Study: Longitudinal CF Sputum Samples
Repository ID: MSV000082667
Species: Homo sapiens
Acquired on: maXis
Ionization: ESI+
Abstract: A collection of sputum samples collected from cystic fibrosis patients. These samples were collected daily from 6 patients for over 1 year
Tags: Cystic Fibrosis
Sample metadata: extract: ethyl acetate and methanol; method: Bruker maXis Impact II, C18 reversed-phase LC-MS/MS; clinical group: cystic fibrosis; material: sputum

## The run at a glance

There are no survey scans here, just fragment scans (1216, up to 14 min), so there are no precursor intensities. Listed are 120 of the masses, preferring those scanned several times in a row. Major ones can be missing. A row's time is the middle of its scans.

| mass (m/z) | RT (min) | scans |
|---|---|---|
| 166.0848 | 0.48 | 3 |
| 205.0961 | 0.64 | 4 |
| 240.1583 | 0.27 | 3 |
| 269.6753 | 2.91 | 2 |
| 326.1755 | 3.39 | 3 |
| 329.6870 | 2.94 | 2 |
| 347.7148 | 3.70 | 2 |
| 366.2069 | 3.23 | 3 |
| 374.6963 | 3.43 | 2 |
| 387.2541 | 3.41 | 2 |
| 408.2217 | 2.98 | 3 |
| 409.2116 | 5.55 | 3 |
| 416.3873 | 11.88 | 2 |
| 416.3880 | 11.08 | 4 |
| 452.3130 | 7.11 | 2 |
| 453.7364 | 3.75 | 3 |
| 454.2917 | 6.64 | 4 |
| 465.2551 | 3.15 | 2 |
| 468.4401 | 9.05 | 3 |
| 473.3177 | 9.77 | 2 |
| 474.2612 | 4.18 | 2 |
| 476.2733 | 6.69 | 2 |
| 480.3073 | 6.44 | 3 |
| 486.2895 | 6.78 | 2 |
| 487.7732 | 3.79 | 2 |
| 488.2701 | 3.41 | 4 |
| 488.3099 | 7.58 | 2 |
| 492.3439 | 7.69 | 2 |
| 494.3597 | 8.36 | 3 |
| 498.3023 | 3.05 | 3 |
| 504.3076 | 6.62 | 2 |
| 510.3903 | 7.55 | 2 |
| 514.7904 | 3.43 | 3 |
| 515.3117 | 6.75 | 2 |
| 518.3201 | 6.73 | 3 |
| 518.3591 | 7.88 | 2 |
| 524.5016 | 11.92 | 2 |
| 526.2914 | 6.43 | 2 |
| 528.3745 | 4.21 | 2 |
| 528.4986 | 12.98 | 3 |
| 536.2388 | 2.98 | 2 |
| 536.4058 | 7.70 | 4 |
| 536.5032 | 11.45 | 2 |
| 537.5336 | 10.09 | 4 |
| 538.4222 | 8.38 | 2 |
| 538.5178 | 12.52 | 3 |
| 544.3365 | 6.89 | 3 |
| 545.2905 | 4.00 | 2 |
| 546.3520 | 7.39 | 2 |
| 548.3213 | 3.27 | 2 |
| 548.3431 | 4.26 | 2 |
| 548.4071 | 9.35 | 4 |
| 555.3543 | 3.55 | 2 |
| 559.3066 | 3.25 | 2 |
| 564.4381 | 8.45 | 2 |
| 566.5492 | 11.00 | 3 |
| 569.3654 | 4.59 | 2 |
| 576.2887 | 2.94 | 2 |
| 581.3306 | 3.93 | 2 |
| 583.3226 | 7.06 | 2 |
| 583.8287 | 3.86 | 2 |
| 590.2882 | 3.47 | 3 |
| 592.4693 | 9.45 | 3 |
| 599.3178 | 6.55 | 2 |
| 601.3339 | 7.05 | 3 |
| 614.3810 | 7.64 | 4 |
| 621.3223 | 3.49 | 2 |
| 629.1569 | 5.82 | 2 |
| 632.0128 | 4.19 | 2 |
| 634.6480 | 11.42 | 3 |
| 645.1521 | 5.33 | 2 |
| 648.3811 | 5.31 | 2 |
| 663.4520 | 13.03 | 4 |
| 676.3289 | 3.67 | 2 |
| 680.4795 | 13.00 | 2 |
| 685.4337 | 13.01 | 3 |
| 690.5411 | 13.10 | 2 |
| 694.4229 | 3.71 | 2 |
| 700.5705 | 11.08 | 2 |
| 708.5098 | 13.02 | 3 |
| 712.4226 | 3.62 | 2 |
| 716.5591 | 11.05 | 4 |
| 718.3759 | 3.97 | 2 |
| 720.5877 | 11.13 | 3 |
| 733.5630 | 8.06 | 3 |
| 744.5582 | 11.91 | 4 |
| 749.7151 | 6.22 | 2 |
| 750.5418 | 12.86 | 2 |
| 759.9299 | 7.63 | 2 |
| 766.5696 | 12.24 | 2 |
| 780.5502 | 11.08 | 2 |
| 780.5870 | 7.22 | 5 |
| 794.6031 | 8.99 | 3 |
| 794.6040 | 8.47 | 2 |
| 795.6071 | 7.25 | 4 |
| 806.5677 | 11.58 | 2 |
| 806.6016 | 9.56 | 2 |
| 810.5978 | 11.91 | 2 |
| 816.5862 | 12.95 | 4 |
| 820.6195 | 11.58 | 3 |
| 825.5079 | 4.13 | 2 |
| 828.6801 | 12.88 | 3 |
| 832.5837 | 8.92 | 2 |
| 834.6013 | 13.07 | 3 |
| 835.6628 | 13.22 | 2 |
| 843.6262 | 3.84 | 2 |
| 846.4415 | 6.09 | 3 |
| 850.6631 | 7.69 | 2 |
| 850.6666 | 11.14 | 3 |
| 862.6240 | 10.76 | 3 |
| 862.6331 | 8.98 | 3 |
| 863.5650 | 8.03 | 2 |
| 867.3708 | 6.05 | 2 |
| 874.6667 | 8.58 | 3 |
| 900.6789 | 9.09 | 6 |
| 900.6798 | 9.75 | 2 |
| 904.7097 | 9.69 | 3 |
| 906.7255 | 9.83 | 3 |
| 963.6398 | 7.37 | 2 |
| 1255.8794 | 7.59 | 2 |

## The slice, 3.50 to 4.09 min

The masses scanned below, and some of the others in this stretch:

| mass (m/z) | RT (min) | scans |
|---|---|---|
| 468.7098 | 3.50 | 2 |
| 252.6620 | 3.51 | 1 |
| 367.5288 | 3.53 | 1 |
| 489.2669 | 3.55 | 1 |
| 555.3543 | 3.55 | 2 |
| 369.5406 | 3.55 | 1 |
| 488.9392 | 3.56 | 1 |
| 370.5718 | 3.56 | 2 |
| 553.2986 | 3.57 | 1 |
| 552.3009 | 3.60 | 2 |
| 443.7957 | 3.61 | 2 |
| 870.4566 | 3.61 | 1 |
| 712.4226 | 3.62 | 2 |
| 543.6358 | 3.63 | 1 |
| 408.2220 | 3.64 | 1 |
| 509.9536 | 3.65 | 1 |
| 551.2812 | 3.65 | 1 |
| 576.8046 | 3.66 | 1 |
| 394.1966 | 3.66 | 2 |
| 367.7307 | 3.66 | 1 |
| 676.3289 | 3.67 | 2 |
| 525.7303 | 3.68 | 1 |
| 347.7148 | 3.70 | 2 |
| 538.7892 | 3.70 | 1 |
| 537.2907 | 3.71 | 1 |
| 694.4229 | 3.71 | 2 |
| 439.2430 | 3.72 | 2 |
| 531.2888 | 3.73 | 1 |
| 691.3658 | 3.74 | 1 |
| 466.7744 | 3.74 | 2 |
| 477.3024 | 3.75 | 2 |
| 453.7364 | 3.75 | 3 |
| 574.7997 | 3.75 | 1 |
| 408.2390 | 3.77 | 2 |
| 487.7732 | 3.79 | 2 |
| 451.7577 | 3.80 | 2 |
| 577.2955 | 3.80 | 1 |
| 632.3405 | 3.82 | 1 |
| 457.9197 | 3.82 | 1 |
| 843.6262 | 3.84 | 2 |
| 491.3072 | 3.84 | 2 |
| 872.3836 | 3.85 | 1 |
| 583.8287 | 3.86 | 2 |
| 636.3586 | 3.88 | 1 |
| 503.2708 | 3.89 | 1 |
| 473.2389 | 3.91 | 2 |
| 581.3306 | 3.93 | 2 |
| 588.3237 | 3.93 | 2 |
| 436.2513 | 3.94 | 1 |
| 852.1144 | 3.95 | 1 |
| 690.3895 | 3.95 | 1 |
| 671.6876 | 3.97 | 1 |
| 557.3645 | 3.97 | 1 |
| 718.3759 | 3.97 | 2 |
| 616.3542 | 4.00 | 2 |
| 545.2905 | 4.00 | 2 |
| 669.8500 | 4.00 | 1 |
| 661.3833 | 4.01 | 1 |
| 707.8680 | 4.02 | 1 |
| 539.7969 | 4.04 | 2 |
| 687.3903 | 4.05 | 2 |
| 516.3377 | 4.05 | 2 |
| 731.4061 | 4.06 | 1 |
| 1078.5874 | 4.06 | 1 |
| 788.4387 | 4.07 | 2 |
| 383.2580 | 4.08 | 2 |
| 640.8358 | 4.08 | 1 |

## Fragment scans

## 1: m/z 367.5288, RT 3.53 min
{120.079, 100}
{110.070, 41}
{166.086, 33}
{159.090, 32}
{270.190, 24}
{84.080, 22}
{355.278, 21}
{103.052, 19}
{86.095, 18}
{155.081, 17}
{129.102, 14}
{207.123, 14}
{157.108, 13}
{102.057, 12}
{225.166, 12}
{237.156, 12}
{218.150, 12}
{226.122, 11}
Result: Fragments with one fitting formula: 166.086 C9H12NO2+, 159.090 C10H11N2+, 155.081 C7H11N2O2+, 110.070 C5H8N3+, 84.080 C5H10N+. No formula scored well. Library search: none.

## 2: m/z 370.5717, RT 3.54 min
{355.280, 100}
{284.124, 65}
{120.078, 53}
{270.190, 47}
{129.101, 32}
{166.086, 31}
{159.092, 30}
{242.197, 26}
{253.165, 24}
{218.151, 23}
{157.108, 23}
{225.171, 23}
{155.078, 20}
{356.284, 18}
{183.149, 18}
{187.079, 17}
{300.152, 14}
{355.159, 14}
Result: No formula scored well. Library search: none.

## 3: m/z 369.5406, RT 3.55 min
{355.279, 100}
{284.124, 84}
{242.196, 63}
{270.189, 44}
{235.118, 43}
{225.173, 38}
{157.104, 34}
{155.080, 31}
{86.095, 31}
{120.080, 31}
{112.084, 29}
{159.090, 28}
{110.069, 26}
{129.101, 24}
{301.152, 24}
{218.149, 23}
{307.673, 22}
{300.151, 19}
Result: Fragments with one fitting formula: 159.090 C10H11N2+, 120.080 C8H10N+. No formula scored well. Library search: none.

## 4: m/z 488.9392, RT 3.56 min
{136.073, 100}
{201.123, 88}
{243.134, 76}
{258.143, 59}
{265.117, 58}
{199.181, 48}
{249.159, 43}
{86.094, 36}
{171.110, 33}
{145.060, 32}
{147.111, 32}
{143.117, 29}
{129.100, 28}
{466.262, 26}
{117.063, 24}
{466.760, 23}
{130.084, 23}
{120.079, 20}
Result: Fragments with one fitting formula: 145.060 C5H9N2O3+, 120.079 C8H10N+. No formula scored well. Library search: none.

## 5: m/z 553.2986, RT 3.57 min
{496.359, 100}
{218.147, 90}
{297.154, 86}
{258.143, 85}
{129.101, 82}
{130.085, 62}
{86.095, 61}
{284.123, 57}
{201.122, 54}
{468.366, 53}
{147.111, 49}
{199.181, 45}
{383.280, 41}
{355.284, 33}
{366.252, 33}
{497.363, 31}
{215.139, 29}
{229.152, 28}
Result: Fragments with one fitting formula: 130.085 C6H12NO2+, 86.095 C5H12N+. No formula scored well. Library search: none.

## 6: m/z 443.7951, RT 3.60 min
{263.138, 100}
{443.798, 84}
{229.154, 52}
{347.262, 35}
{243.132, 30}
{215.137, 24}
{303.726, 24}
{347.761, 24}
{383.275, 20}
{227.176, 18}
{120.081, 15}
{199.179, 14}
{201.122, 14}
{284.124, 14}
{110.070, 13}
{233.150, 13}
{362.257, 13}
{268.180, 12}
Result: Fragments with one fitting formula: 110.070 C5H8N3+. No formula scored well. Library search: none.

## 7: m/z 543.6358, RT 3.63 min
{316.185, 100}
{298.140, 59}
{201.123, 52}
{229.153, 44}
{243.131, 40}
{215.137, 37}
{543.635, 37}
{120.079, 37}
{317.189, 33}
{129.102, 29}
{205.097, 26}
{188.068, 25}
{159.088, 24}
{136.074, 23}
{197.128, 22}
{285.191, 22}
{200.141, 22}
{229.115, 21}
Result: Fragments with one fitting formula: 129.102 C6H13N2O+. No formula scored well. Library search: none.

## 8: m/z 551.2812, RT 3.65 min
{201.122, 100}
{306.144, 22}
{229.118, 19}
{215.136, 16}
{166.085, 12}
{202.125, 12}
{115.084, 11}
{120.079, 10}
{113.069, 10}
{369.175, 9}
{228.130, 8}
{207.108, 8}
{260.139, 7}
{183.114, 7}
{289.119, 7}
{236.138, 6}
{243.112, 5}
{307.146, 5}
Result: Likely formula C25H38N6O8 ([M+H]+, ion C25H39N6O8+). (p = 0.80)

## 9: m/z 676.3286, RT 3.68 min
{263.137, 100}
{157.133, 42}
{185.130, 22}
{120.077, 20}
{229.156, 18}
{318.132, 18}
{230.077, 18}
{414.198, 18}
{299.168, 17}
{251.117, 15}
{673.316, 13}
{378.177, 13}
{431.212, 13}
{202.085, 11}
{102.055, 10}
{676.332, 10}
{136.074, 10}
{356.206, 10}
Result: Likely formula C31H45N7O10 ([M+H]+, ion C31H46N7O10+). (p = 0.91) Likely class: Peptidomimetics. A better scan would help confirm this.

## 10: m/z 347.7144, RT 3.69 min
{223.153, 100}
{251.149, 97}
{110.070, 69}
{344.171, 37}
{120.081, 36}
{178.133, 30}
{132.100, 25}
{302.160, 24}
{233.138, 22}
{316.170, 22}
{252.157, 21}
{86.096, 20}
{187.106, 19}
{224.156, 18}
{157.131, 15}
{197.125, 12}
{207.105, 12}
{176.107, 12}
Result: Fragments with one fitting formula: 110.070 C5H8N3+, 86.096 C5H12N+. No formula scored well. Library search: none.

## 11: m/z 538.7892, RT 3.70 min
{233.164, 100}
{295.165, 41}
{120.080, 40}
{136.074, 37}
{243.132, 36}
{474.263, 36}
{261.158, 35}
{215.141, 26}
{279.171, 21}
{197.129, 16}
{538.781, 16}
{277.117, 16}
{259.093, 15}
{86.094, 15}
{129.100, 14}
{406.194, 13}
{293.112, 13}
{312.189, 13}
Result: Fragments with one fitting formula: 120.080 C8H10N+. No formula scored well. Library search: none.

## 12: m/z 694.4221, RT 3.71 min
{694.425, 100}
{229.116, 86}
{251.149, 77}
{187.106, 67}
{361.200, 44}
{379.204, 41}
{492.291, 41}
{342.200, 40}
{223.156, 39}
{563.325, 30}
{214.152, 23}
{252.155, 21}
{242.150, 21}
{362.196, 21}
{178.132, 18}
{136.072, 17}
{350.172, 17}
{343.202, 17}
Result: No formula scored well. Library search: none.

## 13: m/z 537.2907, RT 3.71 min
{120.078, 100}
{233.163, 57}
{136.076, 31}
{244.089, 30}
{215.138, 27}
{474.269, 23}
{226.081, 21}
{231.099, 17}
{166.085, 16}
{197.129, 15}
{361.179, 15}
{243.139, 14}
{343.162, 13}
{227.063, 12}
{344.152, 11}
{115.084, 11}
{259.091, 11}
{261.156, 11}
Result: Likely formula C26H40N4O8 ([M+H]+, ion C26H41N4O8+). (p = 0.90) Likely class: Polypeptides. A better scan would help confirm this.

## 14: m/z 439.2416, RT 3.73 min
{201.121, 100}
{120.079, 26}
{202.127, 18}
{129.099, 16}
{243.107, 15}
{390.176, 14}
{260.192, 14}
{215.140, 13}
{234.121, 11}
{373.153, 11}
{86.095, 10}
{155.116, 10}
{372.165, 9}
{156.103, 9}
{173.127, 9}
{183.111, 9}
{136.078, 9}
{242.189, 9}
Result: Ion formula probably C22H35N2O7+. A better scan would help confirm this. (p = 0.76)

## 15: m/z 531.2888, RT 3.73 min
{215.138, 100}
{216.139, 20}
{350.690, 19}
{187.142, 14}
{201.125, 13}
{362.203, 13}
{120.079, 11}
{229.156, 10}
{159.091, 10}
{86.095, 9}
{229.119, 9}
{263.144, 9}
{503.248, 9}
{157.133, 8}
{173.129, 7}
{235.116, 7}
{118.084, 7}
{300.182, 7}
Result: Fragments with one fitting formula: 159.091 C10H11N2+, 157.133 C8H17N2O+, 120.079 C8H10N+. No formula scored well. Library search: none.

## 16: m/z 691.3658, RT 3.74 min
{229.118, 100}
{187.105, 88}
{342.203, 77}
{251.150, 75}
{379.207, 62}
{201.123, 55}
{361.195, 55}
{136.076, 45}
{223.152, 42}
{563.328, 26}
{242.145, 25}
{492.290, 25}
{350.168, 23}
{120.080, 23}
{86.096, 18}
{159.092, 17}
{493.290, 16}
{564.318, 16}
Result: Fragments with one fitting formula: 120.080 C8H10N+, 86.096 C5H12N+. No formula scored well. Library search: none.

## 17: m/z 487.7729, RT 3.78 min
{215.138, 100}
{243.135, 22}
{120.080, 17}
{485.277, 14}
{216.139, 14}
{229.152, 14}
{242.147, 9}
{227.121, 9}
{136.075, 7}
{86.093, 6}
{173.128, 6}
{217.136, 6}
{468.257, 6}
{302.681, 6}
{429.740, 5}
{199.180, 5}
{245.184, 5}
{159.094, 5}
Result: Fragments with one fitting formula: 136.075 C8H10NO+, 120.080 C8H10N+. No formula scored well. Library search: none.

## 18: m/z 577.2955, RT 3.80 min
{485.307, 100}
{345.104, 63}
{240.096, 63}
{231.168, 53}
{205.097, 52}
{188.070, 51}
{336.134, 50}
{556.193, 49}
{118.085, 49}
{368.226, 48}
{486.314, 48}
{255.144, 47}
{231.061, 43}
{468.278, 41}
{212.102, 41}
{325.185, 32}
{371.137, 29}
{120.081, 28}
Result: Ion formula probably C27H41N6O8+. Another ion of the same compound would help confirm this. (p = 0.63)

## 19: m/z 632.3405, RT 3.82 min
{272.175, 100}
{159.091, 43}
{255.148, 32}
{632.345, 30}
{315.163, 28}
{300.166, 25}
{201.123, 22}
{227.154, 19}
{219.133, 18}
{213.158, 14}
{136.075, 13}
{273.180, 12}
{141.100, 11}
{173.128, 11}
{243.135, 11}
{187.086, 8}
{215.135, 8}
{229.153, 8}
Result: Ion formula probably C30H46N7O8+. A better scan would help confirm this. (p = 0.64)

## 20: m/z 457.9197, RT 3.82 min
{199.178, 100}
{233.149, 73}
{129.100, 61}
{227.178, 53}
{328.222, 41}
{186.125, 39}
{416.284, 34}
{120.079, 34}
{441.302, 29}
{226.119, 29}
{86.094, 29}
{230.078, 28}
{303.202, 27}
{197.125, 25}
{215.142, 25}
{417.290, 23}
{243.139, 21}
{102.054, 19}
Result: Fragments with one fitting formula: 120.079 C8H10N+, 102.054 C4H8NO2+. No formula scored well. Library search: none.

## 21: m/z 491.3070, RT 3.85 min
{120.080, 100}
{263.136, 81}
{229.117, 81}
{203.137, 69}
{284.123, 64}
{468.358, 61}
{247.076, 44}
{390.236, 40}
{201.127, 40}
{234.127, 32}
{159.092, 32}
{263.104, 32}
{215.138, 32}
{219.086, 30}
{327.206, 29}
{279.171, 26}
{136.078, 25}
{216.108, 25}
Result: Fragments with one fitting formula: 120.080 C8H10N+. No formula scored well. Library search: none.

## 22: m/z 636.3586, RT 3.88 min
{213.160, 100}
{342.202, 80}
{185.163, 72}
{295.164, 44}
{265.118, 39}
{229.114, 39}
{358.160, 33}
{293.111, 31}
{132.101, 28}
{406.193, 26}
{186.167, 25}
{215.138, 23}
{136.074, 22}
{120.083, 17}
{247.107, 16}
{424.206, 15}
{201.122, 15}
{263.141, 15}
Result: Likely formula C31H49N5O9 ([M+H]+, ion C31H50N5O9+). (p = 0.95)

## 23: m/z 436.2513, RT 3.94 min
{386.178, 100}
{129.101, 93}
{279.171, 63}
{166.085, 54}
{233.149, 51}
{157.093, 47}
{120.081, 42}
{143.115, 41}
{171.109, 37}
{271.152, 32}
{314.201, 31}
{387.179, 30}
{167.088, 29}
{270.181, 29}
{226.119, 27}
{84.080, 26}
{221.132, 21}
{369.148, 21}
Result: Fragments with one fitting formula: 129.101 C6H13N2O+, 120.081 C8H10N+, 84.080 C5H10N+. No formula scored well. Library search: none.

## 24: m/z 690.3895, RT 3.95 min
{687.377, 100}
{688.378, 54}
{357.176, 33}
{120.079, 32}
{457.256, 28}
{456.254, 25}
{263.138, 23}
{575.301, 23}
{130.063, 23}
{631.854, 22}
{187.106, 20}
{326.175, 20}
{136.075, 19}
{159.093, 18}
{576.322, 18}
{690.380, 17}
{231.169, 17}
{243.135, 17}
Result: Fragments with one fitting formula: 136.075 C8H10NO+, 130.063 C9H8N+. No formula scored well. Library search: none.

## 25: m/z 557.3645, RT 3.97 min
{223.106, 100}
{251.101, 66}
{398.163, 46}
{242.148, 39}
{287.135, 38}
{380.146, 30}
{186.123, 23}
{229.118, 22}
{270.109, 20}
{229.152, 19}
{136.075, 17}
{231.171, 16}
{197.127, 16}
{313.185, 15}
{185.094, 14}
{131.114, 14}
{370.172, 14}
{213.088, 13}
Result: Fragments with one fitting formula: 136.075 C8H10NO+. No formula scored well. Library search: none.

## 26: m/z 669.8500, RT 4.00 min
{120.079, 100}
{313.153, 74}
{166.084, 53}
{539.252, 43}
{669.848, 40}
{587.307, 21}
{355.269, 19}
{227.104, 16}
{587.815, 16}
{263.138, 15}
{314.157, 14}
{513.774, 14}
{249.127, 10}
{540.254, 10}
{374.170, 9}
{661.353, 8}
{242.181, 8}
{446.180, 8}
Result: Fragments with one fitting formula: 120.079 C8H10N+. No formula scored well. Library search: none.

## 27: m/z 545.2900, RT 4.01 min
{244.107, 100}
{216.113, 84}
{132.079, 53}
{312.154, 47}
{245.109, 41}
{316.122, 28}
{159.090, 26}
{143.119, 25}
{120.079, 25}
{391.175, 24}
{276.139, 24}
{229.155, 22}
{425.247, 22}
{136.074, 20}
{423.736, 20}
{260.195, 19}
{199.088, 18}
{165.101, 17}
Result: Fragments with one fitting formula: 165.101 C9H13N2O+, 132.079 C9H10N+, 120.079 C8H10N+. No formula scored well. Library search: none.

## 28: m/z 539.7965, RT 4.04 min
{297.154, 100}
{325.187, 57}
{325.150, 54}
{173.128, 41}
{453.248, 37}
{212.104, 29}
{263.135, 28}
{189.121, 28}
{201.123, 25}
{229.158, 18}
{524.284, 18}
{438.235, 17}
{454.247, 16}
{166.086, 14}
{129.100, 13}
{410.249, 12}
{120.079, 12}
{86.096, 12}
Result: Fragments with one fitting formula: 86.096 C5H12N+. No formula scored well. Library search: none.

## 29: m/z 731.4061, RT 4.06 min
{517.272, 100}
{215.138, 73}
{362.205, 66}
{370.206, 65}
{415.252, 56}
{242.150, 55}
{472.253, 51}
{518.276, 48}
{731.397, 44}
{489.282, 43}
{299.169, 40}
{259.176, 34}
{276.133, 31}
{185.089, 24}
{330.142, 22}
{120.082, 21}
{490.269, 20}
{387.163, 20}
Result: Likely formula C35H54N8O9 ([M+H]+, ion C35H55N8O9+). (p = 0.77) Likely class: Polypeptides.

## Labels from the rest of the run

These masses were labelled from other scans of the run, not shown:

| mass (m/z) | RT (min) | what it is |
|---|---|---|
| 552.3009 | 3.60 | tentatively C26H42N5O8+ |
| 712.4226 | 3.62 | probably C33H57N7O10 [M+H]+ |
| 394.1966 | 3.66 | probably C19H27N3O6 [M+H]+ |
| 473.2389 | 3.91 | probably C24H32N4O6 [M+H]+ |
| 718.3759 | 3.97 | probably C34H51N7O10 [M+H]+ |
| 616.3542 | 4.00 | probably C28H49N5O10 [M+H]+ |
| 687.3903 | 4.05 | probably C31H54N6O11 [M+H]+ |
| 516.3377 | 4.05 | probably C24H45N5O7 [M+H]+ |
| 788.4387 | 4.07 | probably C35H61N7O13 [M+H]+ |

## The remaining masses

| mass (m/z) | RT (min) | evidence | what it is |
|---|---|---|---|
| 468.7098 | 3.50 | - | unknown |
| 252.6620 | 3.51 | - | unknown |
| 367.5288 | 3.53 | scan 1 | unknown |
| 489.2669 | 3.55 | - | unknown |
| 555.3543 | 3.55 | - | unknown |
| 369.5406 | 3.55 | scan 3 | unknown |
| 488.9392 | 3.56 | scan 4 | unknown |
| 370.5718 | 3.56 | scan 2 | unknown |
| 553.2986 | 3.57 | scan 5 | unknown |
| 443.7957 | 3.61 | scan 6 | unknown |
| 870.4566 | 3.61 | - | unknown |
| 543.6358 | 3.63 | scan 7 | unknown |
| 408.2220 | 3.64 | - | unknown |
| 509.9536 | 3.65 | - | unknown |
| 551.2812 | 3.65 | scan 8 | probably C25H38N6O8 [M+H]+ |
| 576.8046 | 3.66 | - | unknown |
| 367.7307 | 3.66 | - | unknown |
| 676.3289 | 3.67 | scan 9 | probably C31H45N7O10 [M+H]+ |
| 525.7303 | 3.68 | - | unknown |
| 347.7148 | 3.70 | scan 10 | unknown |
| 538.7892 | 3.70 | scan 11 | unknown |
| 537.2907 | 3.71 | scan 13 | probably C26H40N4O8 [M+H]+ |
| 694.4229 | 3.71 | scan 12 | unknown |
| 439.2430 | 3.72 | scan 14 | tentatively C22H35N2O7+ |
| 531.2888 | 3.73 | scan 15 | unknown |
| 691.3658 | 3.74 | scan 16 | unknown |
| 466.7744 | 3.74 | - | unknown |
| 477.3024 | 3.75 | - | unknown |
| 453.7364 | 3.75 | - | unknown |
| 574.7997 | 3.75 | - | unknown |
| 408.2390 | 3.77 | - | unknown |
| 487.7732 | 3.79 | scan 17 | unknown |
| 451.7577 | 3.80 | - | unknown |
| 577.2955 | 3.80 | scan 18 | tentatively C27H41N6O8+ |
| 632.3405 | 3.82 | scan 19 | tentatively C30H46N7O8+ |
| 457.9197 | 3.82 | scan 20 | unknown |
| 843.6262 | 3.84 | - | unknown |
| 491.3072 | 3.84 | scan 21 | unknown |
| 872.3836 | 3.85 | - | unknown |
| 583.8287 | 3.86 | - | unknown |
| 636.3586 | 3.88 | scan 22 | probably C31H49N5O9 [M+H]+ |
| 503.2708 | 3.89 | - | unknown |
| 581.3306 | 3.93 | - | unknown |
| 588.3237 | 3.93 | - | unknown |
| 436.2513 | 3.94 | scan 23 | unknown |
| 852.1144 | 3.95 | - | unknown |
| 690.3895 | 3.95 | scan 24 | unknown |
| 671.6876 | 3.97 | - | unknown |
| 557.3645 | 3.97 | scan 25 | unknown |
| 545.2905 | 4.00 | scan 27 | unknown |
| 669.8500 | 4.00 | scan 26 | unknown |
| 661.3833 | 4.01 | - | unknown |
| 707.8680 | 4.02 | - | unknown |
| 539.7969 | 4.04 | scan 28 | unknown |
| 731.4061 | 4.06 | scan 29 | probably C35H54N8O9 [M+H]+ |
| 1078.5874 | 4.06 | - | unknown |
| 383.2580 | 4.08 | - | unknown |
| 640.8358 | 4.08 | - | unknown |